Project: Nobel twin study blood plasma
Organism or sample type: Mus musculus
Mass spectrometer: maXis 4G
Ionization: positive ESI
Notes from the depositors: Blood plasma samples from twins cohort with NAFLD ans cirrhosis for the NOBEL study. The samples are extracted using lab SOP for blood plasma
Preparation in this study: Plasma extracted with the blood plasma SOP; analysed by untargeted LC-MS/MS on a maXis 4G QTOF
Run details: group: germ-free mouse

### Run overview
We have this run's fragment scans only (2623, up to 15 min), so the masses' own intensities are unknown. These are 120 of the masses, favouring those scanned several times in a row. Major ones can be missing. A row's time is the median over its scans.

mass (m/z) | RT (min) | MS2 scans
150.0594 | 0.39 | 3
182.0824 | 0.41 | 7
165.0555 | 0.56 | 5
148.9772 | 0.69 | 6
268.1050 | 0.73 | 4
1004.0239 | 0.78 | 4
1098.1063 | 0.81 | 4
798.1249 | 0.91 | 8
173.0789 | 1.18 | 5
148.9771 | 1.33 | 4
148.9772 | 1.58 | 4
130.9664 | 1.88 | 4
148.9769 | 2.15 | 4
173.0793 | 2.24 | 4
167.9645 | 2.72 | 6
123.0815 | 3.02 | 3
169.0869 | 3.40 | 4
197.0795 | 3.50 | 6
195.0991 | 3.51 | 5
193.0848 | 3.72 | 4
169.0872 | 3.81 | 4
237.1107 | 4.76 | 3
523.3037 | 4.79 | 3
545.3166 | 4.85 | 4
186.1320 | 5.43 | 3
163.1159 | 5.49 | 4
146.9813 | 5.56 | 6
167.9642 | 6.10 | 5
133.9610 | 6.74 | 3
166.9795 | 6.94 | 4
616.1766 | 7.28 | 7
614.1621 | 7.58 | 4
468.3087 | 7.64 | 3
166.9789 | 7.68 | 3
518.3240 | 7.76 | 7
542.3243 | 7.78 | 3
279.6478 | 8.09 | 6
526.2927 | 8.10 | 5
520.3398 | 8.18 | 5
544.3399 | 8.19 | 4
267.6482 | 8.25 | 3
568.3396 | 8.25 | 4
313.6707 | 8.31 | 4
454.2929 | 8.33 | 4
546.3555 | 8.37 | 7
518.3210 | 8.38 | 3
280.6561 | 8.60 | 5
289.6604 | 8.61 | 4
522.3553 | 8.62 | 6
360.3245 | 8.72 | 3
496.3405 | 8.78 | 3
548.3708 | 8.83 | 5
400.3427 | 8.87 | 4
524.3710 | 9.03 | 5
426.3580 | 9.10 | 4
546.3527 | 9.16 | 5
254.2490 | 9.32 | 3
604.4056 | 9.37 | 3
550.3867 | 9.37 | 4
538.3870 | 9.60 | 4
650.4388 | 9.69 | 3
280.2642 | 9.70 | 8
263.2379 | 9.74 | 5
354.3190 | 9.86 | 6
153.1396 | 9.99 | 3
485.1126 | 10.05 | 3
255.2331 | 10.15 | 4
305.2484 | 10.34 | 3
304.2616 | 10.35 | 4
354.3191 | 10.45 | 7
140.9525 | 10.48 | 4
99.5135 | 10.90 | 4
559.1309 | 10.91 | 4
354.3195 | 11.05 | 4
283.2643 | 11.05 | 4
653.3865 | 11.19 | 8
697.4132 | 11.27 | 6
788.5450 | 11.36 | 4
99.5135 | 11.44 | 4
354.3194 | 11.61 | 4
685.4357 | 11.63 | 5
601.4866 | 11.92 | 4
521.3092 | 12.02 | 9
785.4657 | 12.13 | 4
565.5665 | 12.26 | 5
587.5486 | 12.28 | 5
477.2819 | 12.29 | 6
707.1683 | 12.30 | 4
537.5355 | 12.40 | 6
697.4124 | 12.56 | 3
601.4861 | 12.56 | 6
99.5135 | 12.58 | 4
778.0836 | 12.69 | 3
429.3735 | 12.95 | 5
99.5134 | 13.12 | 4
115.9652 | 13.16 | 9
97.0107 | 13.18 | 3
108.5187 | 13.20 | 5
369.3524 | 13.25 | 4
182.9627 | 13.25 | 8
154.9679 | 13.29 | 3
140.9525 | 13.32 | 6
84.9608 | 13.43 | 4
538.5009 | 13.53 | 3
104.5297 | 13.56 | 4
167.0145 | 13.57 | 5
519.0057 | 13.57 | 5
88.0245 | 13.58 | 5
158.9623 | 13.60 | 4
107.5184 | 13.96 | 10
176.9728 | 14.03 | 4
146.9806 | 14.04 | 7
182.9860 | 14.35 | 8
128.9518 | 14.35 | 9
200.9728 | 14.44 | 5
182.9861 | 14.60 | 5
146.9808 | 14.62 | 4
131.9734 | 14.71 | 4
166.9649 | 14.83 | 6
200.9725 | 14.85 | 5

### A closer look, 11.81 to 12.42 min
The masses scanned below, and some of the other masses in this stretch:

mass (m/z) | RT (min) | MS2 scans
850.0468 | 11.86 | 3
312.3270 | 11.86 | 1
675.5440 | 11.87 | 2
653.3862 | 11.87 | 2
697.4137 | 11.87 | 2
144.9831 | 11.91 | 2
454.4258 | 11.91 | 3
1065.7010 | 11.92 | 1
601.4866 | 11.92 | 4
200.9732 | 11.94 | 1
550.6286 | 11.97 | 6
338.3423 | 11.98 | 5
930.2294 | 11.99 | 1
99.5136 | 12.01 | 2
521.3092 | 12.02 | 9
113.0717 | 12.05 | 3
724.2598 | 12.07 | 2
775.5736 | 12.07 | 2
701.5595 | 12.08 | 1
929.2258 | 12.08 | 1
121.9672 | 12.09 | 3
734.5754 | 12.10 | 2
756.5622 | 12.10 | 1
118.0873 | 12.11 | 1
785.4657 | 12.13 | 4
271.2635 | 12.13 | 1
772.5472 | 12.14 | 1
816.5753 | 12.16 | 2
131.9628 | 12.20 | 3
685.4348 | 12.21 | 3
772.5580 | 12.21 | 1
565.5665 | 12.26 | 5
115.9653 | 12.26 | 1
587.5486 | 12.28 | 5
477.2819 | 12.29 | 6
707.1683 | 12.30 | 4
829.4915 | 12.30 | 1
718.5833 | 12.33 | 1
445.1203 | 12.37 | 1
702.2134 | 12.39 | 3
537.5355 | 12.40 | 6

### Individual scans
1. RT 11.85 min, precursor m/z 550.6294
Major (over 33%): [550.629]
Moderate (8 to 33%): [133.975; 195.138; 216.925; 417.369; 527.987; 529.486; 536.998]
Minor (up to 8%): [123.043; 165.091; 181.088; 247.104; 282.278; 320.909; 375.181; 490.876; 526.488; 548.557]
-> Tentative composition C38H80N+.

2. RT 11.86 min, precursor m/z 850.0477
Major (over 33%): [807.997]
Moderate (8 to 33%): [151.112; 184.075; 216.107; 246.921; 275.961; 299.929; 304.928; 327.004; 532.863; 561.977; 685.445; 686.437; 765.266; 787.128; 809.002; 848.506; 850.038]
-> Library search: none. Formula: undetermined. Precursor loses C3H6 to 807.997.

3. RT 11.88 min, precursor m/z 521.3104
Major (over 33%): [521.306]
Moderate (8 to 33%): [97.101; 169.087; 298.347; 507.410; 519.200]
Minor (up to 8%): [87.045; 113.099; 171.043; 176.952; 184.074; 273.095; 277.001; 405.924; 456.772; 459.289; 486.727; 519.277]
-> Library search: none. Formula: undetermined.

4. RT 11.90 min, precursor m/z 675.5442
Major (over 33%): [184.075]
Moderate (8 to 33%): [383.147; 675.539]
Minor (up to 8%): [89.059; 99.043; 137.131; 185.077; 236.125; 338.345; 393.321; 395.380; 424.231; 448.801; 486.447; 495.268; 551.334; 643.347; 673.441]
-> Level 3: SM 32:1;O2 | C37H75N2O6P | [M+H]+. Only the total of carbons and double bonds is known.
Peak formulas, by exact mass: 184.075: C12H10NO+ | 675.539: C37H76N2O6P+ (precursor)

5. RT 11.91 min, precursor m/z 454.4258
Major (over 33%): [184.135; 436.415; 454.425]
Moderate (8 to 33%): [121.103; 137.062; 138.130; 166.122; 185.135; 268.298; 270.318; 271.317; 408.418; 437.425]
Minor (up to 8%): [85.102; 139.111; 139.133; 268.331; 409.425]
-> Ion formula C28H56NO3+; adduct and structure open. A better scan would help confirm this.

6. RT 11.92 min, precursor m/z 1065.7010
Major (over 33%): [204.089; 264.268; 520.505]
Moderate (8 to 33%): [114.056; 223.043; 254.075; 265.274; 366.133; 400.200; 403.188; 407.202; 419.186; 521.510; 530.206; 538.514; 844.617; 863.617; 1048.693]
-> Tentative composition C54H101N2O18+.
Peak formulas, by exact mass: 114.056: C5H8NO2+ | 204.089: C11H12N2O2+• | 264.268: C18H34N+ | 366.133: C21H20NO5+ | 400.200: C22H28N2O5+• | 844.617: C46H86NO12+ | 863.617: C45H87N2O13+
Possible structures for C54H100N2O18 [M+H]+ (probability): GA2 d18:1/16:0, CCCCCCCCCCCCCC=CC(O)C(COC1OC(CO)C(OC2OC(CO)C(OC3OC(CO)C(O)C(O)C3NC(C)=O)C(O)C2O)C(O)C1O)NC(=O)CCCCCCCCCCCCCCC: 0.19 | CCCCCCCCCCCCCC=CC(O)C(COC1OC(CO)C(OC2OC(CO)C(O)C(OC3OC(CO)C(O)C(O)C3NC(C)=O)C2O)C(O)C1O)NC(=O)CCCCCCCCCCCCCCC: 0.11 | GA2 d20:1/14:0, CCCCCCCCCCCCCCCC=CC(O)C(COC1OC(CO)C(OC2OC(CO)C(OC3OC(CO)C(O)C(O)C3NC(C)=O)C(O)C2O)C(O)C1O)NC(=O)CCCCCCCCCCCCC: 0.05 | GA2 d18:0/16:1, CCCCCCC=CCCCCCCCC(=O)NC(COC1OC(CO)C(OC2OC(CO)C(OC3OC(CO)C(O)C(O)C3NC(C)=O)C(O)C2O)C(O)C1O)C(O)CCCCCCCCCCCCCCC: 0.03 | GA2 d20:0/14:1, CCCCC=CCCCCCCCC(=O)NC(COC1OC(CO)C(OC2OC(CO)C(OC3OC(CO)C(O)C(O)C3NC(C)=O)C(O)C2O)C(O)C1O)C(O)CCCCCCCCCCCCCCCCC: 0.03 | other: 0.59

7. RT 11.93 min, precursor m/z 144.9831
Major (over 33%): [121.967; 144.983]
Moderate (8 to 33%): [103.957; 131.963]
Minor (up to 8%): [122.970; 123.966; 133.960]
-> Likely chromium adduct ion: CrC2H7NO3+. A better scan would help confirm this.

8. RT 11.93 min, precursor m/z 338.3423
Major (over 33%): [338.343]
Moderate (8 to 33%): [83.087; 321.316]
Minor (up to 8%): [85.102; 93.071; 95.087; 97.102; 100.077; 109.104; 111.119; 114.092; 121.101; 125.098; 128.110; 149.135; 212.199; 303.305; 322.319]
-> Ion formula C22H44NO+; adduct and structure open. A better scan would help confirm this.

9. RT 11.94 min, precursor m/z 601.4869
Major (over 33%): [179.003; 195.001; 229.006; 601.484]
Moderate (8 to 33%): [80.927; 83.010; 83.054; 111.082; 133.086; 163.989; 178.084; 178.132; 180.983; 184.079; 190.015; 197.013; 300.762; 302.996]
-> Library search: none. Formula: undetermined.

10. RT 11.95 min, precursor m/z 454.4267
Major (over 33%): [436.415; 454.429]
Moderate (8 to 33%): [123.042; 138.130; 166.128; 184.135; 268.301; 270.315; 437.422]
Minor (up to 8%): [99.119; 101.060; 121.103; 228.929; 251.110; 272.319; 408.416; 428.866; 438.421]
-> Ion formula C28H56NO3+; adduct and structure open.
Peak formulas, by exact mass: 101.060: C5H9O2+ | 268.301: C18H38N+ (loss of C10H18O3) | 270.315: C18H40N+ (loss of C10H16O3) | 436.415: C28H54NO2+ (loss of H2O) | 454.429: C28H56NO3+ (precursor)

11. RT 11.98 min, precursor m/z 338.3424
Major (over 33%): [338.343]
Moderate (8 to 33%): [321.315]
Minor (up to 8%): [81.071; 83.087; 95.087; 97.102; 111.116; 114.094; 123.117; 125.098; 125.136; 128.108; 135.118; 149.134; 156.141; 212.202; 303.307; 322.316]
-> Ion formula C22H44NO+; adduct and structure open. A better scan would help confirm this.

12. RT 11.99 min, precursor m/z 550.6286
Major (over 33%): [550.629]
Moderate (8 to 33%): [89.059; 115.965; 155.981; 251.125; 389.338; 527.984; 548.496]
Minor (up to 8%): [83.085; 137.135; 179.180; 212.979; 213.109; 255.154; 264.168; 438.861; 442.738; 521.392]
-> Tentative composition C38H80N+.

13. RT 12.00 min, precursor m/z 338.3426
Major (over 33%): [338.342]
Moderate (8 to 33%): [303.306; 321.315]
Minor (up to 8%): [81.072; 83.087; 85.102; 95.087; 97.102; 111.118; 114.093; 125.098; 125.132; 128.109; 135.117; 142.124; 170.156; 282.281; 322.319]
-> Probably FA 22:1 amide, C22H43NO, as [M+H]+. A better scan would help confirm this.
Peak formulas, by exact mass: 97.102: C7H13+ | 111.118: C8H15+ | 125.132: C9H17+ | 135.117: C10H15+ | 282.281: C18H36NO+ (loss of C4H8) | 303.306: C22H39+ (loss of H2O + NH3) | 321.315: C22H41O+ (loss of NH3) | 338.342: C22H44NO+ (precursor)

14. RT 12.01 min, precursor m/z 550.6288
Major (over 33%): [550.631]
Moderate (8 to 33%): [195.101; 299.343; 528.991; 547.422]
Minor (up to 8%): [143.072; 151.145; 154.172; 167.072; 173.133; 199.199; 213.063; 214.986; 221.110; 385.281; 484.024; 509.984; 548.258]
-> Tentative composition C38H80N+.

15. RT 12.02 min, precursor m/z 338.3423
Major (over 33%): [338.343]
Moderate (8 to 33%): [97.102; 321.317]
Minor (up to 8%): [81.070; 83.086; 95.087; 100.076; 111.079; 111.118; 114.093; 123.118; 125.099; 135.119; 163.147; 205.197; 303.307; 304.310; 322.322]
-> Ion formula C22H44NO+; adduct and structure open. A better scan would help confirm this.

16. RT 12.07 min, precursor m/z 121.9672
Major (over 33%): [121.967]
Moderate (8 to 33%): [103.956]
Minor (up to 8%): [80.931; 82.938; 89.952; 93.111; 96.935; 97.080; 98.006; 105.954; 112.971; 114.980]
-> Likely inorganic or metal-containing ion.

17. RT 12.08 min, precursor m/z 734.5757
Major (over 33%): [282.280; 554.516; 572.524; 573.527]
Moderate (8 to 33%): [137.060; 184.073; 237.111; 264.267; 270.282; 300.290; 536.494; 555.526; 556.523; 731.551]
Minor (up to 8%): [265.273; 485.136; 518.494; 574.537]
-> C40H80NO10+; most likely C40H79NO10 as [M+H]+. No structure assigned. Class: Sphingolipids.
Peak formulas, by exact mass: 137.060: C8H9O2+ | 264.267: C18H34N+ | 282.280: C18H36NO+ | 300.290: C18H38NO2+ | 536.494: C38H64O+• | 554.516: C34H68NO4+ (loss of C6H12O6) | 572.524: C34H70NO5+ (loss of C6H10O5) | 573.527: C38H69O3+ | 574.537: C34H72NO5+ (loss of C6H8O5)

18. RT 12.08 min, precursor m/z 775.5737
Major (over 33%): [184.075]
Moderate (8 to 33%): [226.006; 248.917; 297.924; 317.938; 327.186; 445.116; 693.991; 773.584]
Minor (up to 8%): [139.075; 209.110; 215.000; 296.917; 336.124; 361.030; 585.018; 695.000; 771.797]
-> Tentative composition C45H80N2O6P+. Class: Sphingolipids.
Peak formulas, by exact mass: 139.075: C8H11O2+ | 184.075: C12H10NO+

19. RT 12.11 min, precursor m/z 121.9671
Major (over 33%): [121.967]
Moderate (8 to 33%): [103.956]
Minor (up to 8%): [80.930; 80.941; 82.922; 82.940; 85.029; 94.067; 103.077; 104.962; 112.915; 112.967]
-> Likely inorganic or metal-containing ion.

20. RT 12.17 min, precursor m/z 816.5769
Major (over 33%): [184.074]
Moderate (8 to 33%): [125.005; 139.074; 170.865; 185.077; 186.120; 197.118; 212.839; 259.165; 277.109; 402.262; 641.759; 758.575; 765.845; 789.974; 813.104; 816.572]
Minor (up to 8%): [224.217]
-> Tentatively the lipid PC 36:3;O2 (C44H82NO10P, [M+H]+).
Peak formulas, by exact mass: 184.074: C5H15NO4P+ | 197.118: C11H17O3+ | 816.572: C44H83NO10P+ (precursor)

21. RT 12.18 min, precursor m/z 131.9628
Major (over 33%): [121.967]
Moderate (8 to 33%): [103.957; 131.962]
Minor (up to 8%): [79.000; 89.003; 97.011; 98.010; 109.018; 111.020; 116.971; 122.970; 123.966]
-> Likely inorganic or metal-containing ion.

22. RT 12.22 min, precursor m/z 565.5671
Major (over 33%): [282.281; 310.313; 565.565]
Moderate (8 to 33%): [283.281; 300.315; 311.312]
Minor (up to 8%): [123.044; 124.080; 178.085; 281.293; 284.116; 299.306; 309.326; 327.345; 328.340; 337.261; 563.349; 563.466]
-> Ion formula C36H73N2O2+; adduct and structure open. A better scan would help confirm this.

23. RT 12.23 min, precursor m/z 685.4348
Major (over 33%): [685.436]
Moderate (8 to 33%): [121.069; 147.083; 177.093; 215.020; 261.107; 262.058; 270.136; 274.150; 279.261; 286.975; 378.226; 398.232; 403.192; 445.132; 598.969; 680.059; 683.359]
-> Ion formula C42H63NaO4P+; adduct and structure open. Another ion of the same compound would help confirm this.

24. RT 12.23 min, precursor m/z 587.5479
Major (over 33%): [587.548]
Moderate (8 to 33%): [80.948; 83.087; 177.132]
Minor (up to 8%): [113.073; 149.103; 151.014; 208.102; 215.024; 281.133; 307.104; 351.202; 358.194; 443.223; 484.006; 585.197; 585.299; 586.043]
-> Ion formula C36H72N2NaO2+; adduct and structure open. Another ion of the same compound would help confirm this.

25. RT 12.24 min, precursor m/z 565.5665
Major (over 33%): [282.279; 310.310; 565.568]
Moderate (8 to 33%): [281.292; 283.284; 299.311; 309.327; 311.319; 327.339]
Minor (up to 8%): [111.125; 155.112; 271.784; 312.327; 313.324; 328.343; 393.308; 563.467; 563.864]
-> Likely N-[2-(hexadecanoylamino)ethyl]octadecanamide, CCCCCCCCCCCCCCCCCC(=O)NCCNC(=O)CCCCCCCCCCCCCCC or a close isomer (C36H72N2O2, [M+H]+).
Peak formulas, by exact mass: 282.279: C18H36NO+ | 309.327: C20H41N2+ | 310.310: C20H40NO+ | 327.339: C20H43N2O+ | 565.568: C36H73N2O2+ (precursor)

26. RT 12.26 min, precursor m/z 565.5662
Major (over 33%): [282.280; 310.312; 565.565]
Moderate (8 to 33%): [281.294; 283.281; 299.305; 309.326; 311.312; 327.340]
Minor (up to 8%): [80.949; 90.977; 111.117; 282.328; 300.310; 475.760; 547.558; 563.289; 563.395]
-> Likely N-[2-(hexadecanoylamino)ethyl]octadecanamide, CCCCCCCCCCCCCCCCCC(=O)NCCNC(=O)CCCCCCCCCCCCCCC or a close isomer (C36H72N2O2, [M+H]+).
Peak formulas, by exact mass: 111.117: C8H15+ | 281.294: C18H37N2+ | 282.280: C18H36NO+ | 299.305: C18H39N2O+ | 309.326: C20H41N2+ | 310.312: C20H40NO+ | 565.565: C36H73N2O2+ (precursor)

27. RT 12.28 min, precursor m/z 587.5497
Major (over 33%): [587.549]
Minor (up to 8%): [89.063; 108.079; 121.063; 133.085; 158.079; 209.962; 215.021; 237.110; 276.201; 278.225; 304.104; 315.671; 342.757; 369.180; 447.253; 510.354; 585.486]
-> Elutes with scan 25, and together they fit one molecule, C36H72N2O2, as [M+H]+ there and [M+Na]+ here. That would make the ion C36H72N2NaO2+.

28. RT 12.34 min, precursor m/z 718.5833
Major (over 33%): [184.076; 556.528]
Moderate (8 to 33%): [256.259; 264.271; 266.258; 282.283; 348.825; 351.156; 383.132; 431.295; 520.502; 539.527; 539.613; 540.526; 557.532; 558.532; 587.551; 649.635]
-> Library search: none. Formula: undetermined. Precursor loses C6H10O5 to 556.528.

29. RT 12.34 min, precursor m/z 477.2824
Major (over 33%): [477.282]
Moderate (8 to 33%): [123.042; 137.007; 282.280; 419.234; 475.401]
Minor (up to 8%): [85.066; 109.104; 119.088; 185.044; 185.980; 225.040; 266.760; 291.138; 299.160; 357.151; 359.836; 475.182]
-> Tentative composition C25H42NaO7+.

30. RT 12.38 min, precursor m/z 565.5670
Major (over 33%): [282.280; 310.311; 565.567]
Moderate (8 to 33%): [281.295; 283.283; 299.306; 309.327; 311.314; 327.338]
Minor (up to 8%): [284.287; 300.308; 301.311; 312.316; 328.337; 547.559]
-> Likely N-[2-(hexadecanoylamino)ethyl]octadecanamide, CCCCCCCCCCCCCCCCCC(=O)NCCNC(=O)CCCCCCCCCCCCCCC or a close isomer (C36H72N2O2, [M+H]+). Class: Fatty Acyls.
Peak formulas, by exact mass: 281.295: C18H37N2+ | 282.280: C18H36NO+ | 299.306: C18H39N2O+ | 309.327: C20H41N2+ | 310.311: C20H40NO+ | 327.338: C20H43N2O+ | 565.567: C36H73N2O2+ (precursor)

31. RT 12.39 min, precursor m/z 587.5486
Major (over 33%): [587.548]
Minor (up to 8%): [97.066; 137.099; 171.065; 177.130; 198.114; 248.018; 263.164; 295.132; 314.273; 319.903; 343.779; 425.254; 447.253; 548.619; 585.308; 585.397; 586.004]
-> Appears at about the same time as scan 25, and together they fit one molecule, C36H72N2O2, as [M+H]+ there and [M+Na]+ here. That would make the ion C36H72N2NaO2+.

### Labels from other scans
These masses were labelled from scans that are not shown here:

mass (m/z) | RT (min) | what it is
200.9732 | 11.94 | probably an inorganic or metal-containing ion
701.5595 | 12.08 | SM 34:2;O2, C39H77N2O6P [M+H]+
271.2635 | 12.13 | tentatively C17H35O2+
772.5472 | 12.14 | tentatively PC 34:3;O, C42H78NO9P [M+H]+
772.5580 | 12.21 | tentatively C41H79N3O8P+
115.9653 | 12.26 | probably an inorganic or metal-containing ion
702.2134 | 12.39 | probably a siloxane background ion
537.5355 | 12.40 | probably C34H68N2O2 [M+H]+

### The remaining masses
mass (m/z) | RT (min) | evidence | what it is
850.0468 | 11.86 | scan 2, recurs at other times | unknown (perhaps background, or a peak's tail)
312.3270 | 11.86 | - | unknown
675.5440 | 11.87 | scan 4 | SM 32:1;O2, C37H75N2O6P [M+H]+
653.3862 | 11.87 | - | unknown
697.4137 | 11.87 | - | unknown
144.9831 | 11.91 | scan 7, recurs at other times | probably a chromium adduct ion (perhaps background, or a peak's tail)
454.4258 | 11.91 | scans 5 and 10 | probably C28H56NO3+
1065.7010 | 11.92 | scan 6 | tentatively C54H101N2O18+
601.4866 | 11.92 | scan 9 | unknown
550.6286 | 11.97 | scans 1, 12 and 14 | tentatively C38H80N+
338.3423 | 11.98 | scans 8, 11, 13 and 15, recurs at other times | likely FA 22:1 amide, C22H43NO [M+H]+, usually a lab contaminant (perhaps background, or a peak's tail)
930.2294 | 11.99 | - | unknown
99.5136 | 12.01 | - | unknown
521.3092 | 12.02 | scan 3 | unknown
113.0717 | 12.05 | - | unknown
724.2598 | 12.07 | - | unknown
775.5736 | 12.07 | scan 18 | tentatively C45H80N2O6P+
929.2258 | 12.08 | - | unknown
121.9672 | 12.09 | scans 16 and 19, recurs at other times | probably an inorganic or metal-containing ion (perhaps background, or a peak's tail)
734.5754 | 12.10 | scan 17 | probably C40H79NO10 [M+H]+
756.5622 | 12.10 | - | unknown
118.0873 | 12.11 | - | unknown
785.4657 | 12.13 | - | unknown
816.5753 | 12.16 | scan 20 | tentatively PC 36:3;O2, C44H82NO10P [M+H]+
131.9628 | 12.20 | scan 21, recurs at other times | probably an inorganic or metal-containing ion (perhaps background, or a peak's tail)
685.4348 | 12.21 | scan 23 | probably C42H63NaO4P+
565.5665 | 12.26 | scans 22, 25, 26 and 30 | likely N-[2-(hexadecanoylamino)ethyl]octadecanamide or an isomer, C36H72N2O2 [M+H]+, usually a lab contaminant
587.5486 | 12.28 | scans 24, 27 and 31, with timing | probably [M+Na]+ of the molecule that gives 565.5665 (likely N-[2-(hexadecanoylamino)ethyl]octadecanamide or an isomer), usually a lab contaminant
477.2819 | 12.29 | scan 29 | tentatively C25H42NaO7+
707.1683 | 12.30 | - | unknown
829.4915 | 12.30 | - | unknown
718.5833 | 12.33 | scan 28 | unknown
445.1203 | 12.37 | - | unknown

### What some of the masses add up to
- At 12.26 min, 2 masses probably come from one molecule, likely N-[2-(hexadecanoylamino)ethyl]octadecanamide or an isomer (C36H72N2O2), usually a lab contaminant: 565.5665 [M+H]+ and 587.5486 [M+Na]+.